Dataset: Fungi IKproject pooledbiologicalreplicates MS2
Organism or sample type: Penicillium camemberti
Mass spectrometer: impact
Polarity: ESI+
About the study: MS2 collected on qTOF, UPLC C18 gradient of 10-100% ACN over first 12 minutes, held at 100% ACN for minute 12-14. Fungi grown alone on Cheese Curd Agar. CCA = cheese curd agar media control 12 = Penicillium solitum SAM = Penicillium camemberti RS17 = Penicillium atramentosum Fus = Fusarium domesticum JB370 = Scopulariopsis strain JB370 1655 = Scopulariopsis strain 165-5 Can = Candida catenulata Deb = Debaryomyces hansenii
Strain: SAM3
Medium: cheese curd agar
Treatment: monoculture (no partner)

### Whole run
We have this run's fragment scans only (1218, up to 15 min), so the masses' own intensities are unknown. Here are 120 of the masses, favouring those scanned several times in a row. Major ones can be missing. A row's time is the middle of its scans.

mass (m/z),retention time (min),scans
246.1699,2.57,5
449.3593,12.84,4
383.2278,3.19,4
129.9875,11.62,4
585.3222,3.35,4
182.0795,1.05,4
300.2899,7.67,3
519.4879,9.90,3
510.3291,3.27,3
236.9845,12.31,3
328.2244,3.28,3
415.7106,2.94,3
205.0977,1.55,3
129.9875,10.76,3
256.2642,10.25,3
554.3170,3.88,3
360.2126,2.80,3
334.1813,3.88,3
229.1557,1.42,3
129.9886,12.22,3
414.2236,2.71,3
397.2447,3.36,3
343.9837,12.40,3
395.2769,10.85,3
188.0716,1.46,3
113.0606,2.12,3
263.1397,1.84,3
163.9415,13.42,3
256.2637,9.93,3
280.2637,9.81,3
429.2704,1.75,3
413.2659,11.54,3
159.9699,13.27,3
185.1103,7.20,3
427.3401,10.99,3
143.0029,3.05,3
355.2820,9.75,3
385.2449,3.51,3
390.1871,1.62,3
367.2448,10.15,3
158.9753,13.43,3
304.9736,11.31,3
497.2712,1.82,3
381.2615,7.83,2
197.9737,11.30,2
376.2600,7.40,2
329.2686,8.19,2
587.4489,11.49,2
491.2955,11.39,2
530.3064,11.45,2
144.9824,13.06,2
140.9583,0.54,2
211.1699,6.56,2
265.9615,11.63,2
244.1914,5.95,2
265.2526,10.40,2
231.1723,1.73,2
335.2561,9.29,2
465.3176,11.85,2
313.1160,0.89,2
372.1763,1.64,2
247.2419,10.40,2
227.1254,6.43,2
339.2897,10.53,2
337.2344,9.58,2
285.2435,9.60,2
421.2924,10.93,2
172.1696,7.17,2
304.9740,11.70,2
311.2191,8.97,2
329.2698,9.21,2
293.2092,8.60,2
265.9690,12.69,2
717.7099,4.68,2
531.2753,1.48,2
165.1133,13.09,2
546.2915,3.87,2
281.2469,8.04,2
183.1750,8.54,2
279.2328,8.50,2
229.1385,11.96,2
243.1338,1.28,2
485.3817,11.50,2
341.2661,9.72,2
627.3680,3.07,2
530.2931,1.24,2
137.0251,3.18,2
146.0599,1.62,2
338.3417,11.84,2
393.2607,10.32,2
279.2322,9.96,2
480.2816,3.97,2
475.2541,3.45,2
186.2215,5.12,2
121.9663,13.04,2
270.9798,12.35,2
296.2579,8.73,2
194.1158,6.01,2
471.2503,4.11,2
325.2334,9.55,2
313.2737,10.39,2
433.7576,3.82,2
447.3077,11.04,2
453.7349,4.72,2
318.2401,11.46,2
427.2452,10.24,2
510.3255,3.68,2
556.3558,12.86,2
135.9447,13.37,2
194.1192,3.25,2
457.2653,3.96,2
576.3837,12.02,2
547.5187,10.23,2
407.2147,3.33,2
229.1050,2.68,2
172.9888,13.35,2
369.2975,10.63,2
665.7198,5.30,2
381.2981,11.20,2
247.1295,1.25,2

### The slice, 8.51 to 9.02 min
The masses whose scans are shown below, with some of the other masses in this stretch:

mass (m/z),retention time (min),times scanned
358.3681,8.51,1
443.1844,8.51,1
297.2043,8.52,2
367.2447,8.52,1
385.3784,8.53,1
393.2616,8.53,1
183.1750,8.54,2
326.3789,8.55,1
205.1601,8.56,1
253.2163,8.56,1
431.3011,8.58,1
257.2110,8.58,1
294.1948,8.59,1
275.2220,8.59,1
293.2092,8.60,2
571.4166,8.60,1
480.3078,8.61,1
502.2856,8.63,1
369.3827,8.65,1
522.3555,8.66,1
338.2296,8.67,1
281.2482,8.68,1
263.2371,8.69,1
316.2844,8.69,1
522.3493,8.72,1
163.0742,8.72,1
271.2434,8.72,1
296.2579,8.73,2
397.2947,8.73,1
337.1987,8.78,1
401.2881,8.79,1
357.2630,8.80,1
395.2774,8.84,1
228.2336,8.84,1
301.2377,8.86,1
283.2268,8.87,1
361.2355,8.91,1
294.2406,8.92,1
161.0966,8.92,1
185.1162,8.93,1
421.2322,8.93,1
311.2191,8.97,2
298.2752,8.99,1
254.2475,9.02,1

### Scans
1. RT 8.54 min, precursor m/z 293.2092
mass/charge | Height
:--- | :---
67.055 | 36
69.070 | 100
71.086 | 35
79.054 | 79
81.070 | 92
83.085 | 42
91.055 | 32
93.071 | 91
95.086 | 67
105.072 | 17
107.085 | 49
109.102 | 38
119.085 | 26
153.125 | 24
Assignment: Small ions: 119.085 C9H11+, 109.102 C8H13+, 95.086 C7H11+, 93.071 C7H9+, 91.055 C7H7+, 83.085 C6H11+, 81.070 C6H9+, 79.054 C6H7+, 71.086 C5H11+, 69.070 C5H9+, 67.055 C5H7+. No confident formula. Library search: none.

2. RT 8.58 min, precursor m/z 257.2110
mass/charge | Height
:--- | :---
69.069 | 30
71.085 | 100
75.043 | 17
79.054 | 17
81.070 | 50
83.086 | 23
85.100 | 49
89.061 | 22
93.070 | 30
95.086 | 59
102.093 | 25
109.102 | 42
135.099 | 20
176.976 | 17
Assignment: Small ions: 109.102 C8H13+, 95.086 C7H11+, 89.061 C4H9O2+, 83.086 C6H11+, 81.070 C6H9+, 71.085 C5H11+, 69.069 C5H9+. No confident formula. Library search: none.

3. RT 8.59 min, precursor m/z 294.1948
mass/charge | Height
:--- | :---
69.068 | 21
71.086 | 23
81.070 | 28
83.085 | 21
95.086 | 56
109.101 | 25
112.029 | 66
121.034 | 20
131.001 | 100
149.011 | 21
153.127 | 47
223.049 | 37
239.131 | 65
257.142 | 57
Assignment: Small ions: 109.101 C8H13+, 95.086 C7H11+, 83.085 C6H11+, 81.070 C6H9+, 71.086 C5H11+. No confident formula. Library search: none.

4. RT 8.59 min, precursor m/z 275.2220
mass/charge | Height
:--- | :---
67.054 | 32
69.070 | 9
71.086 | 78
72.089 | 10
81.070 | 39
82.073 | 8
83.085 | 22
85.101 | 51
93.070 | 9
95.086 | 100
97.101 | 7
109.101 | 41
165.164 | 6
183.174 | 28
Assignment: Likely the lipid MG 12:0 (C15H30O4, [M+H]+). Confidence 0.89.
Peaks: 67.054 C5H7+; 69.070 C5H9+; 71.086 C5H11+; 81.070 C6H9+; 83.085 C6H11+; 85.101 C6H13+; 93.070 C7H9+; 95.086 C7H11+; 97.101 C7H13+; 109.101 C8H13+; 165.164 C12H21+; 183.174 C12H23O+

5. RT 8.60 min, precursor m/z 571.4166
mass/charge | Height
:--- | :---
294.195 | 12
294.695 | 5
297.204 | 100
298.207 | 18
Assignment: Appears at about the same time as scan 4, and the two masses fit one molecule, C15H30O4, as [M+H]+ there and [2M+Na]+ here. The ion is then C30H60NaO8+.
Peaks: 297.204 C15H30NaO4+

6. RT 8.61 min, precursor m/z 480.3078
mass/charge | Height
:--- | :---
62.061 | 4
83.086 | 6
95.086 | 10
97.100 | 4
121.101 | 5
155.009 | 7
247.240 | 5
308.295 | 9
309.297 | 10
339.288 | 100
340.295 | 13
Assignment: LPE 18:1, C23H46NO7P, [M+H]+; lysophosphatidylethanolamine by its class-specific fragments. Double-bond position and branching are not determined.
Peaks: 62.061 C2H8NO+; 83.086 C6H11+; 95.086 C7H11+; 121.101 C9H13+; 308.295 C20H38NO+; 339.288 C21H39O3+

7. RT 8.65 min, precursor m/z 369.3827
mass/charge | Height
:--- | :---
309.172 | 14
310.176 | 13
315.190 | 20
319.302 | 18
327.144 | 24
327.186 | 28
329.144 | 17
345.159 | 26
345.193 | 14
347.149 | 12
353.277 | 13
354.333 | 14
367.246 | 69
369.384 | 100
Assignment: No confident formula. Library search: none.

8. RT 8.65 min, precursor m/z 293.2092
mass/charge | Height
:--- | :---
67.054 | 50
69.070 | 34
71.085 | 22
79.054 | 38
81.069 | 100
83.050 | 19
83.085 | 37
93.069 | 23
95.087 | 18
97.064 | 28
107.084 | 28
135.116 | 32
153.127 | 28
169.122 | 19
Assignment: Small ions: 95.087 C7H11+, 83.085 C6H11+, 83.050 C5H7O+, 81.069 C6H9+, 79.054 C6H7+, 69.070 C5H9+, 67.054 C5H7+. No confident formula. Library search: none.

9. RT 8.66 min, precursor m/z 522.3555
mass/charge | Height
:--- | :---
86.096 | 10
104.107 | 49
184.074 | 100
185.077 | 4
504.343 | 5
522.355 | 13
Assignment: Fragments are those of a lysophosphatidylcholine. Mass fits LPC 18:1, C26H52NO7P, as [M+H]+.
Peaks: 86.096 C5H12N+; 104.107 C5H14NO+; 184.074 C5H15NO4P+; 522.355 precursor

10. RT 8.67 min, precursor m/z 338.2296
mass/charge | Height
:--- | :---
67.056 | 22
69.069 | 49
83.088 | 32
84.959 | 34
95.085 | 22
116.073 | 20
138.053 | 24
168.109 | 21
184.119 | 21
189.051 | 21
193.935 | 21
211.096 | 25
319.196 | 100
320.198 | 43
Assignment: Small ions: 95.085 C7H11+, 69.069 C5H9+. No confident formula. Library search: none.

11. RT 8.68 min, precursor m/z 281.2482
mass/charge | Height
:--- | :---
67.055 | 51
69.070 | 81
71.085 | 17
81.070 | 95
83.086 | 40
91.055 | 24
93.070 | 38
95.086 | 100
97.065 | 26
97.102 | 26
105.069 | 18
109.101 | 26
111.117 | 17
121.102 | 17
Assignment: Tentative composition C18H33O2+. Another ion of the same compound would help confirm this. Confidence 0.80.
Peaks: 67.055 C5H7+; 69.070 C5H9+; 71.085 C5H11+; 81.070 C6H9+; 83.086 C6H11+; 91.055 C7H7+; 93.070 C7H9+; 95.086 C7H11+; 97.065 C6H9O+; 97.102 C7H13+; 105.069 C8H9+; 109.101 C8H13+; 111.117 C8H15+; 121.102 C9H13+

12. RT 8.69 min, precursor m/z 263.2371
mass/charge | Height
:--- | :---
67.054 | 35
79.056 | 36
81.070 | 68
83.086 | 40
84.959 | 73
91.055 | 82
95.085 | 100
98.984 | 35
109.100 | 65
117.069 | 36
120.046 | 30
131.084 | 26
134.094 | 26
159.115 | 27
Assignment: Ion formula C18H31O+; adduct and structure open. Some main peaks are unassigned, so the spectrum may be mixed.

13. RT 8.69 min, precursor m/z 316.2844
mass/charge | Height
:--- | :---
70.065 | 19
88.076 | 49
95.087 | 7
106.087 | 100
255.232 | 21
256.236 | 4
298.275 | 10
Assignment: Likely N,N-bis(2-hydroxyethyl)tetradecanamide, CCCCCCCCCCCCCC(=O)N(CCO)CCO or a close isomer (C18H37NO3, [M+H]+). Confidence 0.72.
Peaks: 70.065 C4H8N+; 88.076 C4H10NO+; 95.087 C7H11+; 106.087 C4H12NO2+; 255.232 C16H31O2+; 298.275 C18H36NO2+

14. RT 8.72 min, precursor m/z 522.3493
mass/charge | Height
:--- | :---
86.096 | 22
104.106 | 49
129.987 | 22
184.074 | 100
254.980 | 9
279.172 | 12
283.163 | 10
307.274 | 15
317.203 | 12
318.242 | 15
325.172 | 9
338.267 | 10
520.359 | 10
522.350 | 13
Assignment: Small ions: 104.106 C5H14NO+, 86.096 C5H12N+. No confident formula. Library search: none.

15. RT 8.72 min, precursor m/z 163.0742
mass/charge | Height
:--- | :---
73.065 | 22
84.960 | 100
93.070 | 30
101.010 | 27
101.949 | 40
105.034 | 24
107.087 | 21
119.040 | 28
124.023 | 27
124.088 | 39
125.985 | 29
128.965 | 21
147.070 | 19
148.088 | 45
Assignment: Tentative composition C10H11O2+. This spectrum alone may not be enough to confirm it. Some main peaks are unassigned, so the spectrum may be mixed.

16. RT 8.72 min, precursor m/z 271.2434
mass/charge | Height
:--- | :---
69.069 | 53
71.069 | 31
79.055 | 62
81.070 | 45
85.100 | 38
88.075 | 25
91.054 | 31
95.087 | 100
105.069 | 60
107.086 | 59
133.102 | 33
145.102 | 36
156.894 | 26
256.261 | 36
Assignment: Tentative composition C20H31+. Some main peaks are unassigned, so the spectrum may be mixed.

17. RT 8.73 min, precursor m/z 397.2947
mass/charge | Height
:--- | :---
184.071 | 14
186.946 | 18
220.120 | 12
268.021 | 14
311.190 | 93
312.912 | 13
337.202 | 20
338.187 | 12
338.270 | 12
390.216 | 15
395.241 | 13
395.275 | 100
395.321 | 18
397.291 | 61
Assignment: No confident formula. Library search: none.

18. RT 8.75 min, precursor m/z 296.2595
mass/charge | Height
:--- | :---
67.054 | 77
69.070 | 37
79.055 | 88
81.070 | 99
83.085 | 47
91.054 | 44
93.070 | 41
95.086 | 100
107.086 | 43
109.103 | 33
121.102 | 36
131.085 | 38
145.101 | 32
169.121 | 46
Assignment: Tentative composition C18H34NO2+. Confidence 0.86.
Peaks: 67.054 C5H7+; 69.070 C5H9+; 79.055 C6H7+; 81.070 C6H9+; 83.085 C6H11+; 91.054 C7H7+; 93.070 C7H9+; 95.086 C7H11+; 107.086 C8H11+; 109.103 C8H13+; 121.102 C9H13+; 131.085 C10H11+; 145.101 C11H13+

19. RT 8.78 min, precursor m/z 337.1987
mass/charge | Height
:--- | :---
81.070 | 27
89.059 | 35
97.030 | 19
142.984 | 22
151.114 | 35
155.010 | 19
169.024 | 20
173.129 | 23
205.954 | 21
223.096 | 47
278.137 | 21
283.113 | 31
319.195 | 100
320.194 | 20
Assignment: Small ions: 89.059 C4H9O2+, 81.070 C6H9+. No confident formula. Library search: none.

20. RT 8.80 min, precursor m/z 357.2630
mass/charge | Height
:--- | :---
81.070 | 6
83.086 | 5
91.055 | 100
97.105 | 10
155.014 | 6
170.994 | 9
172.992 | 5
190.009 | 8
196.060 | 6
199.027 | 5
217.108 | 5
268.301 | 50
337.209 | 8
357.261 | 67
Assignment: Small ions: 91.055 C7H7+, 83.086 C6H11+, 81.070 C6H9+. No confident formula. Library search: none.

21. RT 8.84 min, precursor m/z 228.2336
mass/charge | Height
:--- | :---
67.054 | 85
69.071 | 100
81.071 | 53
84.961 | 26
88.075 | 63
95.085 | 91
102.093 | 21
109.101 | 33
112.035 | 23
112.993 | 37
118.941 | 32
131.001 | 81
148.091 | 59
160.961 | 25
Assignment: Small ions: 102.093 C5H12NO+, 88.075 C4H10NO+, 69.071 C5H9+. Ranked ion formulas (unconfirmed): C14H30NO+, score 0.27. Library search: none.

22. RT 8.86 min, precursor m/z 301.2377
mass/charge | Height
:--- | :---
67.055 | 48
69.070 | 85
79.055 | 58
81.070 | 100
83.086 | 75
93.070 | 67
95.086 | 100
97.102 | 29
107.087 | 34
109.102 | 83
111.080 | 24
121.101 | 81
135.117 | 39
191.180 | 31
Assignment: Tentatively the lipid MG 14:1 (C17H32O4, [M+H]+). Confidence 0.53.
Peaks: 67.055 C5H7+; 69.070 C5H9+; 79.055 C6H7+; 81.070 C6H9+; 83.086 C6H11+; 93.070 C7H9+; 95.086 C7H11+; 97.102 C7H13+; 107.087 C8H11+; 109.102 C8H13+; 111.080 C7H11O+; 121.101 C9H13+; 135.117 C10H15+; 191.180 C14H23+

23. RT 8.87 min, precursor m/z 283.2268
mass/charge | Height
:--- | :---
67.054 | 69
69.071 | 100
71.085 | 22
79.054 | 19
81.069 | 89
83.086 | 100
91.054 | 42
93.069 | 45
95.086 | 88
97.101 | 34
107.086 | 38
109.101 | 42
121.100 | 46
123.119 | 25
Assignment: Comes out with scan 22, and the two masses fit one molecule, C17H32O4, as [M+H]+ there and [M+H-H2O]+ here. From this scan alone: Small ions: 109.101 C8H13+, 107.086 C8H11+, 97.101 C7H13+, 95.086 C7H11+, 83.086 C6H11+, 79.054 C6H7+, 71.085 C5H11+, 69.071 C5H9+, 67.054 C5H7+. No confident formula. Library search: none.

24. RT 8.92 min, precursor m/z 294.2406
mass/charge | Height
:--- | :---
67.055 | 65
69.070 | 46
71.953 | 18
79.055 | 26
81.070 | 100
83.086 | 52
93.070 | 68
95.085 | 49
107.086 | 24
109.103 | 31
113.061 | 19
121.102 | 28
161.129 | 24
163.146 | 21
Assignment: Small ions: 95.085 C7H11+, 93.070 C7H9+, 83.086 C6H11+, 81.070 C6H9+, 79.055 C6H7+, 69.070 C5H9+, 67.055 C5H7+. No confident formula. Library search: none.

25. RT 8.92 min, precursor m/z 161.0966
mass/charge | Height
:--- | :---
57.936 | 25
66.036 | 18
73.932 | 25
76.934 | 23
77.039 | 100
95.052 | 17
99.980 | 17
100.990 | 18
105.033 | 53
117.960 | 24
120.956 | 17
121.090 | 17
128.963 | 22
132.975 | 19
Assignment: Tentative composition C11H13O+. Some main peaks are unassigned, so the spectrum may be mixed.

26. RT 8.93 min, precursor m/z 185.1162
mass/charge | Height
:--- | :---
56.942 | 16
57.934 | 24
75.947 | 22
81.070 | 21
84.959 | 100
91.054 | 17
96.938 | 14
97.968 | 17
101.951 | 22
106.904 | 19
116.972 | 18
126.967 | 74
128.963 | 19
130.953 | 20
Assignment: Small ions: 81.070 C6H9+. No confident formula. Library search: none.

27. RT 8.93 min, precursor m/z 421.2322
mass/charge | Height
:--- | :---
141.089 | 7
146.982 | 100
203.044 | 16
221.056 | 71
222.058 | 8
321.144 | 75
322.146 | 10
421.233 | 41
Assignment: C18H39NaO7P+; most likely C18H39O7P as [M+Na]+. No structure assigned. Confidence 0.97.
Peaks: 141.089 C6H14NaO2+; 146.982 C2H5NaO4P+; 203.044 C6H13NaO4P+; 221.056 C6H15NaO5P+; 321.144 C12H27NaO6P+; 421.233 precursor
Ranked candidates for C18H39O7P [M+Na]+: Tri(butoxyethyl)phosphate, CCCCOCCOP(=O)(OCCOCCCC)OCCOCCCC 17%; other 83%

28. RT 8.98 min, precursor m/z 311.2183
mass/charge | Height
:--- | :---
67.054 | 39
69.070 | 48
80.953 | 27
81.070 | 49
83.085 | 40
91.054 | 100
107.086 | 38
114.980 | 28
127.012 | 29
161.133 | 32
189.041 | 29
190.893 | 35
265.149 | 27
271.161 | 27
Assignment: Small ions: 107.086 C8H11+, 81.070 C6H9+, 69.070 C5H9+. No confident formula. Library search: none.

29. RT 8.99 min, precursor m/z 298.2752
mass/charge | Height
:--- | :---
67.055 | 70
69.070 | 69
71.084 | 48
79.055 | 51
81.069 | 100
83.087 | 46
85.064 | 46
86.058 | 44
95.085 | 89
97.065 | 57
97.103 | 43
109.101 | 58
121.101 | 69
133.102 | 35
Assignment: Level 3: related to FA 18:2, with +H3N (+17.0265 Da). That gives C18H36NO2+. Treat the relationship as a lead only.
Peaks: 67.055 C5H7+; 69.070 C5H9+; 79.055 C6H7+; 81.069 C6H9+; 83.087 C6H11+; 85.064 C5H9O+; 95.085 C7H11+; 97.065 C6H9O+; 109.101 C8H13+; 121.101 C9H13+; 133.102 C10H13+

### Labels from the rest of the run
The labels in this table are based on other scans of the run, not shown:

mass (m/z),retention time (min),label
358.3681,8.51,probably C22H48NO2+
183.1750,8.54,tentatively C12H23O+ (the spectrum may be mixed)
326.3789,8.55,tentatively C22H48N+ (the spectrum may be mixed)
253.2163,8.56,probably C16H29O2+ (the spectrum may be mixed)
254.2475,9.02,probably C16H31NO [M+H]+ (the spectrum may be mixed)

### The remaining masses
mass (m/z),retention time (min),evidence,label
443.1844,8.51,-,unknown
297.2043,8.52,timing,probably [M+Na]+ of the molecule that gives 275.2220 (likely MG 12:0)
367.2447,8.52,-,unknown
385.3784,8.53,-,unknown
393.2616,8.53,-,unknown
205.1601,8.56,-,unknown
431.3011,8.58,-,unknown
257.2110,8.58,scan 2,unknown
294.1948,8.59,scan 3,unknown
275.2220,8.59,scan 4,"likely MG 12:0, C15H30O4 [M+H]+"
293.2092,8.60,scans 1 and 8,unknown
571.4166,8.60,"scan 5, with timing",probably [2M+Na]+ of the molecule that gives 275.2220 (likely MG 12:0)
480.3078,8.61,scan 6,"LPE 18:1, C23H46NO7P [M+H]+"
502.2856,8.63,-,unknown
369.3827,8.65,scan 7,unknown
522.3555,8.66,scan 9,"LPC 18:1, C26H52NO7P [M+H]+"
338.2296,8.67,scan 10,unknown
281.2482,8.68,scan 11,tentatively C18H33O2+
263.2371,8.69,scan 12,probably C18H31O+ (the spectrum may be mixed)
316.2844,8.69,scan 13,"likely N,N-bis(2-hydroxyethyl)tetradecanamide or an isomer, C18H37NO3 [M+H]+, usually a lab contaminant"
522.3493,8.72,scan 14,unknown
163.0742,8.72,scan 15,tentatively C10H11O2+ (the spectrum may be mixed)
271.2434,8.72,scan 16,tentatively C20H31+ (the spectrum may be mixed)
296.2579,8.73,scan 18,tentatively C18H34NO2+
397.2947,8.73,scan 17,unknown
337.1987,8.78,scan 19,unknown
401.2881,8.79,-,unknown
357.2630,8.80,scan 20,unknown
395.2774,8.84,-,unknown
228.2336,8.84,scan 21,unknown
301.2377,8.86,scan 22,"tentatively MG 14:1, C17H32O4 [M+H]+"
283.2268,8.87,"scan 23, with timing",probably [M+H-H2O]+ of the molecule that gives 301.2377 (tentatively MG 14:1)
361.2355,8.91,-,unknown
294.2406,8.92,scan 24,unknown
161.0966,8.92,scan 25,tentatively C11H13O+ (the spectrum may be mixed)
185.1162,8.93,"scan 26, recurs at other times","unknown (perhaps background, or a peak's tail)"
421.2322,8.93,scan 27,probably C18H39O7P [M+Na]+
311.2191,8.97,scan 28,unknown
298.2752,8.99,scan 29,C18H36NO2+

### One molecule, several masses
- At 8.59 min, 3 masses probably come from one molecule, likely MG 12:0 (C15H30O4): 275.2220 [M+H]+, 297.2043 [M+Na]+ and 571.4166 [2M+Na]+.
- At 8.86 min, 2 masses probably come from one molecule, tentatively MG 14:1 (C17H32O4): 301.2377 [M+H]+ and 283.2268 [M+H-H2O]+.